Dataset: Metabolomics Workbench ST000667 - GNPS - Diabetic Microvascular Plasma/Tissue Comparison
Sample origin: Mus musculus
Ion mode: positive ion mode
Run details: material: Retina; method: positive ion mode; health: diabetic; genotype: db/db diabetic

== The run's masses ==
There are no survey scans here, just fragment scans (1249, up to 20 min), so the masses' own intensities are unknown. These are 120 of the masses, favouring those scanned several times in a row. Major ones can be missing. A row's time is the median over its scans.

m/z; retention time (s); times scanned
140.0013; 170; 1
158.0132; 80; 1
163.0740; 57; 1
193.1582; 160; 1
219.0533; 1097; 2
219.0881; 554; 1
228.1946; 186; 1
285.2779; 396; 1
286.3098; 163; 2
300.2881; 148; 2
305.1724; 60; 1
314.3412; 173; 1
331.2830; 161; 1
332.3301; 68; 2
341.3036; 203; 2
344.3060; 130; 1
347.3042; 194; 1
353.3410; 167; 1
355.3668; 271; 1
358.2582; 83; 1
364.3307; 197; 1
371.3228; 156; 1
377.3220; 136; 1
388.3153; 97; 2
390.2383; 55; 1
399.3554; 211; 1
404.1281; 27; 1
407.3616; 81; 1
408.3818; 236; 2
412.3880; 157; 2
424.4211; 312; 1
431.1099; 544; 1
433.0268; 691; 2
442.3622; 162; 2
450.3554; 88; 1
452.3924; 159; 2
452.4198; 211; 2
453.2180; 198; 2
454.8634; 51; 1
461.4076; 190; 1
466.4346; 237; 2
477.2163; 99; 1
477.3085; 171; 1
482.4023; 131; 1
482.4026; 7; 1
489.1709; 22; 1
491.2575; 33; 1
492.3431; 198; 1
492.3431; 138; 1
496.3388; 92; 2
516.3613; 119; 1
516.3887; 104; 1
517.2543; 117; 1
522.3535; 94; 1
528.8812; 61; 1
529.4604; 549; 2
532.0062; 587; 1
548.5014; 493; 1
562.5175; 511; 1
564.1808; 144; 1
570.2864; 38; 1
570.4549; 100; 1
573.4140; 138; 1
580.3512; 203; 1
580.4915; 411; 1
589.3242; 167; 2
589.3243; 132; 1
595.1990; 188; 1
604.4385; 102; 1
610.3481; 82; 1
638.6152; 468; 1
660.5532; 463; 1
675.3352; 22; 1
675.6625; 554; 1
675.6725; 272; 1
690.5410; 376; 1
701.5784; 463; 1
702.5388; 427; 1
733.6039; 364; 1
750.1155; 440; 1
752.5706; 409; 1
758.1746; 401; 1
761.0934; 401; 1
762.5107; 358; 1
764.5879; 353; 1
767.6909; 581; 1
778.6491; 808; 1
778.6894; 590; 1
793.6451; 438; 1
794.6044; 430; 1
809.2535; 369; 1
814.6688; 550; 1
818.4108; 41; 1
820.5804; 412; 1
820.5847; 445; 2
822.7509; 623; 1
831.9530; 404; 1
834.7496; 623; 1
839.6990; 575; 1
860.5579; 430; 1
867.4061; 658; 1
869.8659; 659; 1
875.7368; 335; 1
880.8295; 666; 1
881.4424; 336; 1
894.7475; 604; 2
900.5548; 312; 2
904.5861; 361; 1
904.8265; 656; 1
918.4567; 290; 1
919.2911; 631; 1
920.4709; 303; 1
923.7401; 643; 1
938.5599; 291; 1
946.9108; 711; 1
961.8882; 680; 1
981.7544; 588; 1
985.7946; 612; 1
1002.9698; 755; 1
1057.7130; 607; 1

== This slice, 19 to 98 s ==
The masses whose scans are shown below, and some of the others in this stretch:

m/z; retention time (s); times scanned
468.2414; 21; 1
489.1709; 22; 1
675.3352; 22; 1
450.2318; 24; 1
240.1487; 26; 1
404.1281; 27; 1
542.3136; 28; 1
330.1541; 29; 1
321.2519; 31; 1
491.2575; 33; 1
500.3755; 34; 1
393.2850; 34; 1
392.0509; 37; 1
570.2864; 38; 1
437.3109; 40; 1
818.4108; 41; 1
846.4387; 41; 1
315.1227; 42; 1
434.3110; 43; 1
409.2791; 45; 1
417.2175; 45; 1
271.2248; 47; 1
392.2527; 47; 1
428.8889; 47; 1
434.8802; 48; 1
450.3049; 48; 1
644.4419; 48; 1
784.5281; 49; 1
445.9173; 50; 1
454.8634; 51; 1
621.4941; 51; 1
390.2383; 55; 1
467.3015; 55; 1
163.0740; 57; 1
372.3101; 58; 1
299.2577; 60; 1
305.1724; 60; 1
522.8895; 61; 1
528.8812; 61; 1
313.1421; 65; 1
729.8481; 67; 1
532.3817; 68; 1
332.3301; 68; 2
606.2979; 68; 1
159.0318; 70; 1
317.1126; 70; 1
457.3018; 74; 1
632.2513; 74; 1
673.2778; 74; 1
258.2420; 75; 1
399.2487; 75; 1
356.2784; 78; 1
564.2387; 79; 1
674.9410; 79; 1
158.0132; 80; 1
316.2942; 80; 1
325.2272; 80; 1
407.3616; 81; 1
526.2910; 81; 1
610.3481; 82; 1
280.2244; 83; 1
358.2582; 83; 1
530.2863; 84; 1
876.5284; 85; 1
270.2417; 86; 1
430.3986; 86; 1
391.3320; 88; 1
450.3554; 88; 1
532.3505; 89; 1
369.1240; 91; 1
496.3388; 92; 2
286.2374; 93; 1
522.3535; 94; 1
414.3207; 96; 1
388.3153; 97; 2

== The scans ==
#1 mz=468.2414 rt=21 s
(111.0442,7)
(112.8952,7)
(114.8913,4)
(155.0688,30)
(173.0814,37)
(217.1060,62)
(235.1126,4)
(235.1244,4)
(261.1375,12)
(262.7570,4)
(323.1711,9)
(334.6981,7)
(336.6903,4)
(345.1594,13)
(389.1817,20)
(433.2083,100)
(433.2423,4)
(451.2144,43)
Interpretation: Tentative composition C20H38NO11+. This ion alone may not settle the call.

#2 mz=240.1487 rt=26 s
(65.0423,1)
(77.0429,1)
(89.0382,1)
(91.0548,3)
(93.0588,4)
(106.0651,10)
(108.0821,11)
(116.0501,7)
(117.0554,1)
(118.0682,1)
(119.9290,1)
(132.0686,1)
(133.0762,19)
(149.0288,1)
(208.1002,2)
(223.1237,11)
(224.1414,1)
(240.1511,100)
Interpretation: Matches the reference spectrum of Ditolylguanidine. Formula C15H17N3, ion [M+H]+, structure Cc1ccccc1N=C(N)Nc1ccccc1C. No standard was run, so an isomer is possible.
Peak formulas, by exact mass:
- m/z 91.0548 C7H7+ (piece *c1ccccc1C)
- m/z 106.0651 C7H8N+ (piece *Nc1ccccc1C)
- m/z 116.0501 C8H6N+
- m/z 133.0762 C8H9N2+ (piece *C(N)=Nc1ccccc1C)
- m/z 208.1002 C14H12N2+•
- m/z 223.1237 C15H15N2+
- m/z 240.1511 precursor

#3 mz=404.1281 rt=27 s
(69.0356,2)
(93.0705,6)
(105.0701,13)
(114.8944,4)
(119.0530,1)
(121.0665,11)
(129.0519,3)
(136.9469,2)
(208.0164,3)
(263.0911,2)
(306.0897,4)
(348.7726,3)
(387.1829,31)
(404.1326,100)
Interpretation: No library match. Formula: undetermined. Low-mass fragments fit 105.0701 C8H9+, 93.0705 C7H9+.

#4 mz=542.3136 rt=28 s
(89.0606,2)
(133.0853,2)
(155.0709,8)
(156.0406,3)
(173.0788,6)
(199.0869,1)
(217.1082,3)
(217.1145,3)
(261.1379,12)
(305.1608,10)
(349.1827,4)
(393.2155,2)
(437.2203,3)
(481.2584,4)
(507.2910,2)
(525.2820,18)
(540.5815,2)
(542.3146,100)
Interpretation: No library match. Formula: undetermined. Low-mass fragments fit 155.0709 C8H11O3+, 89.0606 C4H9O2+.

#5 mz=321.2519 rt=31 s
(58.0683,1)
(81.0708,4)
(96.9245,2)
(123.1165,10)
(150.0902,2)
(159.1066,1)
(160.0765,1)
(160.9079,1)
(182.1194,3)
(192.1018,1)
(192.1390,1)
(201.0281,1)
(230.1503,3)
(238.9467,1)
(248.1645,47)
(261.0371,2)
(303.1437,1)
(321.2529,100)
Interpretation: Ion C19H33N2O2+, likely [M+H]+ of C19H32N2O2; structure open.
Peak formulas, by exact mass:
- m/z 81.0708 C6H9+
- m/z 123.1165 C9H15+
- m/z 248.1645 C15H22NO2+
- m/z 321.2529 precursor

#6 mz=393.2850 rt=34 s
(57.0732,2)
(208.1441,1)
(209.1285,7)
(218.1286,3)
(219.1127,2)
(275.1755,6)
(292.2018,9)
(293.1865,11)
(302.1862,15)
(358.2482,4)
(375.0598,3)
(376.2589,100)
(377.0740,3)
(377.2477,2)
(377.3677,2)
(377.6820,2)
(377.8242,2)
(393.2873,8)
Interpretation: The ion is C21H37N4O3+. Likely class: Benzene and substituted derivatives.
Peak formulas, by exact mass:
- m/z 209.1285 C11H17N2O2+
- m/z 275.1755 C16H23N2O2+
- m/z 292.2018 C16H26N3O2+
- m/z 293.1865 C16H25N2O3+
- m/z 302.1862 C19H26O3+•
- m/z 376.2589 C21H34N3O3+
- m/z 393.2873 precursor

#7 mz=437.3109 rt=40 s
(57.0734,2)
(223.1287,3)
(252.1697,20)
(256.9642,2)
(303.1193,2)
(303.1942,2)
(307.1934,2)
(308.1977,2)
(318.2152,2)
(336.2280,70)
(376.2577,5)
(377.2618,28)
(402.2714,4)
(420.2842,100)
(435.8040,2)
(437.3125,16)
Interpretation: Tentative composition C23H41N4O4+.
Peak formulas, by exact mass:
- m/z 252.1697 C13H22N3O2+
- m/z 336.2280 C18H30N3O3+
- m/z 376.2577 C21H34N3O3+
- m/z 420.2842 C23H38N3O4+
- m/z 437.3125 precursor

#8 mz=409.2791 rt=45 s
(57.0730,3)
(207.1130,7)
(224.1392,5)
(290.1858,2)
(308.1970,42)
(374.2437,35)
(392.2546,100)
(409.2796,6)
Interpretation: Tentative composition C21H37N4O4+.
Peak formulas, by exact mass:
- m/z 207.1130 C11H15N2O2+
- m/z 224.1392 C11H18N3O2+
- m/z 308.1970 C16H26N3O3+
- m/z 374.2437 C21H32N3O3+
- m/z 392.2546 C21H34N3O4+
- m/z 409.2796 precursor

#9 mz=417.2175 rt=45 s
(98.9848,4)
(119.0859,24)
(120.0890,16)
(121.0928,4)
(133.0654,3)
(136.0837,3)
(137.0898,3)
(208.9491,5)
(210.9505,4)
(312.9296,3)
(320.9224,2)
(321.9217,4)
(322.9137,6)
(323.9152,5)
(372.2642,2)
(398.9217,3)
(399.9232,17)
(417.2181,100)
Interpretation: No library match. Formula: undetermined. Low-mass fragments fit 119.0859 C9H11+.

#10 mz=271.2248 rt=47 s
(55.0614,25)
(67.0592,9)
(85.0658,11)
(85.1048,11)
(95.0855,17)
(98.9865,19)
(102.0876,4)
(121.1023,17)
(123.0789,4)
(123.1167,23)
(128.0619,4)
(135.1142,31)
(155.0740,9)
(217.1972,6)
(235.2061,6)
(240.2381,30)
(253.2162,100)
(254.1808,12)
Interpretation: Ion C16H31O3+, likely [M+H]+ of C16H30O3; structure open. This scan alone may not settle the call.
Peak formulas, by exact mass:
- m/z 85.0658 C5H9O+
- m/z 95.0855 C7H11+
- m/z 123.1167 C9H15+
- m/z 235.2061 C16H27O+
- m/z 253.2162 C16H29O2+
Possible structures for C16H30O3 [M+H]+ (probability):
- 8-Oxohexadecanoic acid, CCCCCCCCC(=O)CCCCCCC(=O)O 0.07
- 4-keto palmitic acid, CCCCCCCCCCCCC(=O)CCC(=O)O 0.04
- 9-Oxohexadecanoic acid, CCCCCCCC(=O)CCCCCCCC(=O)O 0.03
- not listed 0.86

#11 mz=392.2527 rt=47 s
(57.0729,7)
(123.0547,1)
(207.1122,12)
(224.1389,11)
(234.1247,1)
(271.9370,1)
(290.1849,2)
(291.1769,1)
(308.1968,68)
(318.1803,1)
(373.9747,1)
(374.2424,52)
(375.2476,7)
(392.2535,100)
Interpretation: Tentative composition C21H34N3O4+.
Peak formulas, by exact mass:
- m/z 207.1122 C11H15N2O2+
- m/z 224.1389 C11H18N3O2+
- m/z 308.1968 C16H26N3O3+
- m/z 374.2424 C21H32N3O3+
- m/z 392.2535 precursor

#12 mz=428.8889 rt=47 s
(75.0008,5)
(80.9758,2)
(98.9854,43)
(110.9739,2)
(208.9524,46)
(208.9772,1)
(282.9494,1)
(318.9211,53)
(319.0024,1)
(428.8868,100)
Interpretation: C9H15Cl6O4P, seen as [M+H]+. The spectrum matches Tris(1,3-dichloro-2-propyl) phosphate, O=P(OC(CCl)CCl)(OC(CCl)CCl)OC(CCl)CCl (MSI level 2). Isomers are not excluded. Compound class: Organic acids and derivatives > Organic phosphoric acids and derivatives.
Peak formulas, by exact mass:
- m/z 208.9524 C3H8Cl2O4P+
- m/z 428.8868 precursor

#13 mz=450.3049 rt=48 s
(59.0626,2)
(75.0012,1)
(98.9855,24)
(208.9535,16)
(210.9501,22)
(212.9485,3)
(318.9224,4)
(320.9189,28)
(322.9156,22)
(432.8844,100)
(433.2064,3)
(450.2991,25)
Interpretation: Tentative composition C23H40N5O4+. This ion alone may not settle the call. Some main peaks are unassigned, so the spectrum may be mixed.

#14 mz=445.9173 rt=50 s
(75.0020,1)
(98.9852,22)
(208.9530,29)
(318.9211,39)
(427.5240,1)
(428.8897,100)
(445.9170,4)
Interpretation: Elutes with scan 12, and the two masses fit one molecule, C9H15Cl6O4P, as [M+H]+ there and [M+NH4]+ here. [M+NH4]+ of C9H15Cl6O4P, probably Tris(1,3-dichloro-2-propyl) phosphate, O=P(OC(CCl)CCl)(OC(CCl)CCl)OC(CCl)CCl. Likely class: Organic phosphoric acids and derivatives.
Peak formulas, by exact mass:
- m/z 208.9530 C3H8Cl2O4P+
- m/z 428.8897 C9H16Cl6O4P+
- m/z 445.9170 precursor
Possible structures for C9H15Cl6O4P [M+NH4]+ (probability):
- Tris(1,3-dichloro-2-propyl) phosphate, O=P(OC(CCl)CCl)(OC(CCl)CCl)OC(CCl)CCl 0.74
- tris(2,3-dichloropropyl) phosphate, O=P(OCC(Cl)CCl)(OCC(Cl)CCl)OCC(Cl)CCl 0.07
- not listed 0.19

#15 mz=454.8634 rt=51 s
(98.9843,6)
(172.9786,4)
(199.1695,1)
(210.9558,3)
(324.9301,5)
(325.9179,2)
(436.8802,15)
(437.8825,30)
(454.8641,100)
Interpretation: Reads as inorganic or metal-containing ion.

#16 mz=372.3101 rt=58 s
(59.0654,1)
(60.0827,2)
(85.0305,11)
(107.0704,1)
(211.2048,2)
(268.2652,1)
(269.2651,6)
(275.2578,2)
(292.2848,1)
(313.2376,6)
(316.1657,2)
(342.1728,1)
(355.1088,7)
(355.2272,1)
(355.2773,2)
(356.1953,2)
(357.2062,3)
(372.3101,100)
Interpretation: The ion is C21H42NO4+.

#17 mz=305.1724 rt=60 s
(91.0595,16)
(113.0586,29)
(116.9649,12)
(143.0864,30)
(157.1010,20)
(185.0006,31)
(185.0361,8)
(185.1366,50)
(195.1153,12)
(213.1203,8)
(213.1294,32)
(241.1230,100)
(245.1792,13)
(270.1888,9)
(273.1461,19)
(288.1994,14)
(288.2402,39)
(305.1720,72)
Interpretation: Tentative composition C18H25O4+. This scan alone may not settle the call.

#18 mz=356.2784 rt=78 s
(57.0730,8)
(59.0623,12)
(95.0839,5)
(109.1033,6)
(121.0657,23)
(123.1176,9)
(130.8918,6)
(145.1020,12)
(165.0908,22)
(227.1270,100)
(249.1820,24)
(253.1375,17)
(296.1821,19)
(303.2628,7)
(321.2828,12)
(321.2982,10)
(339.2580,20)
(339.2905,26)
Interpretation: The ion is C20H38NO4+.
Peak formulas, by exact mass:
- m/z 121.0657 C8H9O+
- m/z 123.1176 C9H15+
- m/z 145.1020 C11H13+
- m/z 165.0908 C10H13O2+
- m/z 227.1270 C12H19O4+

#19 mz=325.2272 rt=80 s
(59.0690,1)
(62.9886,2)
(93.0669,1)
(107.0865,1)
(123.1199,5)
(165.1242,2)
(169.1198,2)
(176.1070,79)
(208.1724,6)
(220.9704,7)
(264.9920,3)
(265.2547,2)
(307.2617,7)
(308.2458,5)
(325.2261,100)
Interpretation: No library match. Candidate ion formulas, none certain: C21H29N2O+ 0.19.

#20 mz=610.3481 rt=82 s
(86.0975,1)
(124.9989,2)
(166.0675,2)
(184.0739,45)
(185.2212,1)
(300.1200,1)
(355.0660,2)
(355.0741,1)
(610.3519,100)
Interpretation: phosphatidylcholine; PC 24:6; C32H52NO8P; [M+H]+. Only the total of carbons and double bonds is known.
Peak formulas, by exact mass:
- m/z 184.0739 C5H15NO4P+
- m/z 610.3519 precursor

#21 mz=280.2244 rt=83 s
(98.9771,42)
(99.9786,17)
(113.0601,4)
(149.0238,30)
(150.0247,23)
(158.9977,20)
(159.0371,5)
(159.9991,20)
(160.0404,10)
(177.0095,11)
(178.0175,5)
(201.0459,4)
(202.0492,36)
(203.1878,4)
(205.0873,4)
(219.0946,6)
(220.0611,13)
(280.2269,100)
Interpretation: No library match. Formula: undetermined.

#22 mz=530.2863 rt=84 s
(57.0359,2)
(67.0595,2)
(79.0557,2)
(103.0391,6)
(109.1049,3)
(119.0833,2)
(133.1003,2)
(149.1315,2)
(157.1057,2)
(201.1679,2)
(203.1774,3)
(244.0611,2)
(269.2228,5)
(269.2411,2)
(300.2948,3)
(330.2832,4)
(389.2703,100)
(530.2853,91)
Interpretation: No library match. Formula: undetermined. Precursor loses C2H8NO4P to 389.2703. Low-mass fragments fit 103.0391 C4H7O3+.

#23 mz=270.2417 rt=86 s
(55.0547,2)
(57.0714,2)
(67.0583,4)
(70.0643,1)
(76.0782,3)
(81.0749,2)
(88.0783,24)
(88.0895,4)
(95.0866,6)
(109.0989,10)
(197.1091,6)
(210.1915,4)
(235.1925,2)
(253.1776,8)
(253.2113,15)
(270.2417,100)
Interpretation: The ion is C16H32NO2+.

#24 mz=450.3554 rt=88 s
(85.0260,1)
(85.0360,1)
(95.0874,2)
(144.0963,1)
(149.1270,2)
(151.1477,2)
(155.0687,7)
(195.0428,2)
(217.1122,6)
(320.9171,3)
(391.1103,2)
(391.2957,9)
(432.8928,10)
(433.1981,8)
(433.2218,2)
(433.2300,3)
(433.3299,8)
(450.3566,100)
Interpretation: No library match. Formula: undetermined. Precursor loses NH3 to 433.3299. Low-mass fragments fit 151.1477 C11H19+.

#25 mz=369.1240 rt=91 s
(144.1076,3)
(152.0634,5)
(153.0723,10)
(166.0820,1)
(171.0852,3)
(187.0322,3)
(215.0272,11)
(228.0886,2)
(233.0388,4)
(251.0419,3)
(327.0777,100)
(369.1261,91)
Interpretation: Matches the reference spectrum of 2-Isopropylphenyl diphenyl phosphate. Formula C21H21O4P, ion [M+H]+, structure CC(C)c1ccccc1OP(=O)(Oc1ccccc1)Oc1ccccc1. No standard was run, so an isomer is possible.
Peak formulas, by exact mass:
- m/z 327.0777 C18H16O4P+
- m/z 369.1261 precursor

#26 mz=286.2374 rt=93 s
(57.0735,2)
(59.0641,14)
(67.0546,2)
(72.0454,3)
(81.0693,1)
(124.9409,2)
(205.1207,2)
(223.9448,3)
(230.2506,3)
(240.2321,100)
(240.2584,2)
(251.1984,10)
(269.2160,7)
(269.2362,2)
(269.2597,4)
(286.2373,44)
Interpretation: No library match. Candidate ion formulas, none certain: C16H32NO3+ 0.85. The first would be C16H31NO3 as [M+H]+.

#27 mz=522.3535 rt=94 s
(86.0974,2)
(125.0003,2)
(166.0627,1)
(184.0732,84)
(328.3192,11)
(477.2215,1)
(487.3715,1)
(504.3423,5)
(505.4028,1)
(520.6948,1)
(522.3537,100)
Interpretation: The ion is C26H53NO7P+. Likely class: Glycerophospholipids.
Peak formulas, by exact mass:
- m/z 184.0732 C5H15NO4P+
- m/z 522.3537 precursor

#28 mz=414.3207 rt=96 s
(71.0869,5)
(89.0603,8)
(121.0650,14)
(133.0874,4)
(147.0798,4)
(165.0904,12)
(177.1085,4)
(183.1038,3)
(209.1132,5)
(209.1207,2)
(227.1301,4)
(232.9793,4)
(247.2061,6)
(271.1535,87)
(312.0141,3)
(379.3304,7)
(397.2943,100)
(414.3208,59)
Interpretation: Ion C23H44NO5+, likely [M+NH4]+ of C23H40O5; structure open.
Peak formulas, by exact mass:
- m/z 121.0650 C8H9O+
- m/z 165.0904 C10H13O2+
- m/z 271.1535 C14H23O5+
- m/z 397.2943 C23H41O5+
- m/z 414.3208 precursor

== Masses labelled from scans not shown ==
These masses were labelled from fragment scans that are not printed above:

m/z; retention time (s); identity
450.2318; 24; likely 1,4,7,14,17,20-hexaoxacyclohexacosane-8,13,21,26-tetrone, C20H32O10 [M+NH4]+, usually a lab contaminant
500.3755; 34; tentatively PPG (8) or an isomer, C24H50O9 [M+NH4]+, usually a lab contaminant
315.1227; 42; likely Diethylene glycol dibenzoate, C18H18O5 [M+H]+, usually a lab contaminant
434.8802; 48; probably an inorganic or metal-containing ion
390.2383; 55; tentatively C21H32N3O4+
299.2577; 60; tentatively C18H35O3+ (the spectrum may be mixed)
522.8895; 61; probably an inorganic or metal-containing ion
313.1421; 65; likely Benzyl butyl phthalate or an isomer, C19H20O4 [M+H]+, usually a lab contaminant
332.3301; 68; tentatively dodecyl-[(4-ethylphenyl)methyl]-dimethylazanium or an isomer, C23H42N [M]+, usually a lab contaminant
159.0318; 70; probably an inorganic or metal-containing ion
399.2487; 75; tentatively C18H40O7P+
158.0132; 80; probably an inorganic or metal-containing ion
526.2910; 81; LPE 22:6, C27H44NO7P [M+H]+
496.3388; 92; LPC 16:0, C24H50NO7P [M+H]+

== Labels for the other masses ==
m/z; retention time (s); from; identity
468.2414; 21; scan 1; tentatively C20H38NO11+
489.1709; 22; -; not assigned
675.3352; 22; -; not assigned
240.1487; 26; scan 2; putatively Ditolylguanidine, C15H17N3 [M+H]+, usually a lab contaminant
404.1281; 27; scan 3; not assigned
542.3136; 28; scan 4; not assigned
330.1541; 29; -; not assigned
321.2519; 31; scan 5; probably C19H32N2O2 [M+H]+
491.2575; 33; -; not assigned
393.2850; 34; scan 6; C21H37N4O3+
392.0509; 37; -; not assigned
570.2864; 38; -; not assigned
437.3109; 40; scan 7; tentatively C23H41N4O4+
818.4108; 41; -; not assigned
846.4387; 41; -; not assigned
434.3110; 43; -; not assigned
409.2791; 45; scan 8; tentatively C21H37N4O4+
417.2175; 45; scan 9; not assigned
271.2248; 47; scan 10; probably C16H30O3 [M+H]+
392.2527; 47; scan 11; tentatively C21H34N3O4+
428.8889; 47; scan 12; putatively Tris(1,3-dichloro-2-propyl) phosphate, C9H15Cl6O4P [M+H]+, usually a lab contaminant
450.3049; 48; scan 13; tentatively C23H40N5O4+ (the spectrum may be mixed)
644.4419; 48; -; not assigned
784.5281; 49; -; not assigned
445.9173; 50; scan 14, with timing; probably [M+NH4]+ of the molecule that gives 428.8889 (putatively Tris(1,3-dichloro-2-propyl) phosphate), usually a lab contaminant
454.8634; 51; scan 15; probably an inorganic or metal-containing ion
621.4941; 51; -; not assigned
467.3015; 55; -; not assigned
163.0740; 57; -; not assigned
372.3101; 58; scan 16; probably C21H42NO4+
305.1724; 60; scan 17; tentatively C18H25O4+
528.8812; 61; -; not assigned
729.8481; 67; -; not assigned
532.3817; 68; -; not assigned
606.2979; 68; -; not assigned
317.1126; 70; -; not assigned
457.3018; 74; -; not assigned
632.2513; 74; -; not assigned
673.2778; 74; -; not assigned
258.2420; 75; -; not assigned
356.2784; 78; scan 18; C20H38NO4+
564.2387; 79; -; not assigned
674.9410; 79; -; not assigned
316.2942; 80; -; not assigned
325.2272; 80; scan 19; not assigned
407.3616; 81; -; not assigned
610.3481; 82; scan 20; PC 24:6, C32H52NO8P [M+H]+
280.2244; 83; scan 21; not assigned
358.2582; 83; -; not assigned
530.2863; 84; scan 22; not assigned
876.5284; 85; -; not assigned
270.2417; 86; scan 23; probably C16H32NO2+
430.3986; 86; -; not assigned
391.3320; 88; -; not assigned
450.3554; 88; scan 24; not assigned
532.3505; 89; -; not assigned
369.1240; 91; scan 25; putatively 2-Isopropylphenyl diphenyl phosphate, C21H21O4P [M+H]+, usually a lab contaminant
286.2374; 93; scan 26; not assigned
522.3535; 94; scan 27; C26H53NO7P+
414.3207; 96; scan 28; probably C23H40O5 [M+NH4]+
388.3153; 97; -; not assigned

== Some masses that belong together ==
- At 47 s, 2 masses probably come from one molecule, putatively Tris(1,3-dichloro-2-propyl) phosphate (C9H15Cl6O4P), usually a lab contaminant: 428.8889 [M+H]+ and 445.9173 [M+NH4]+.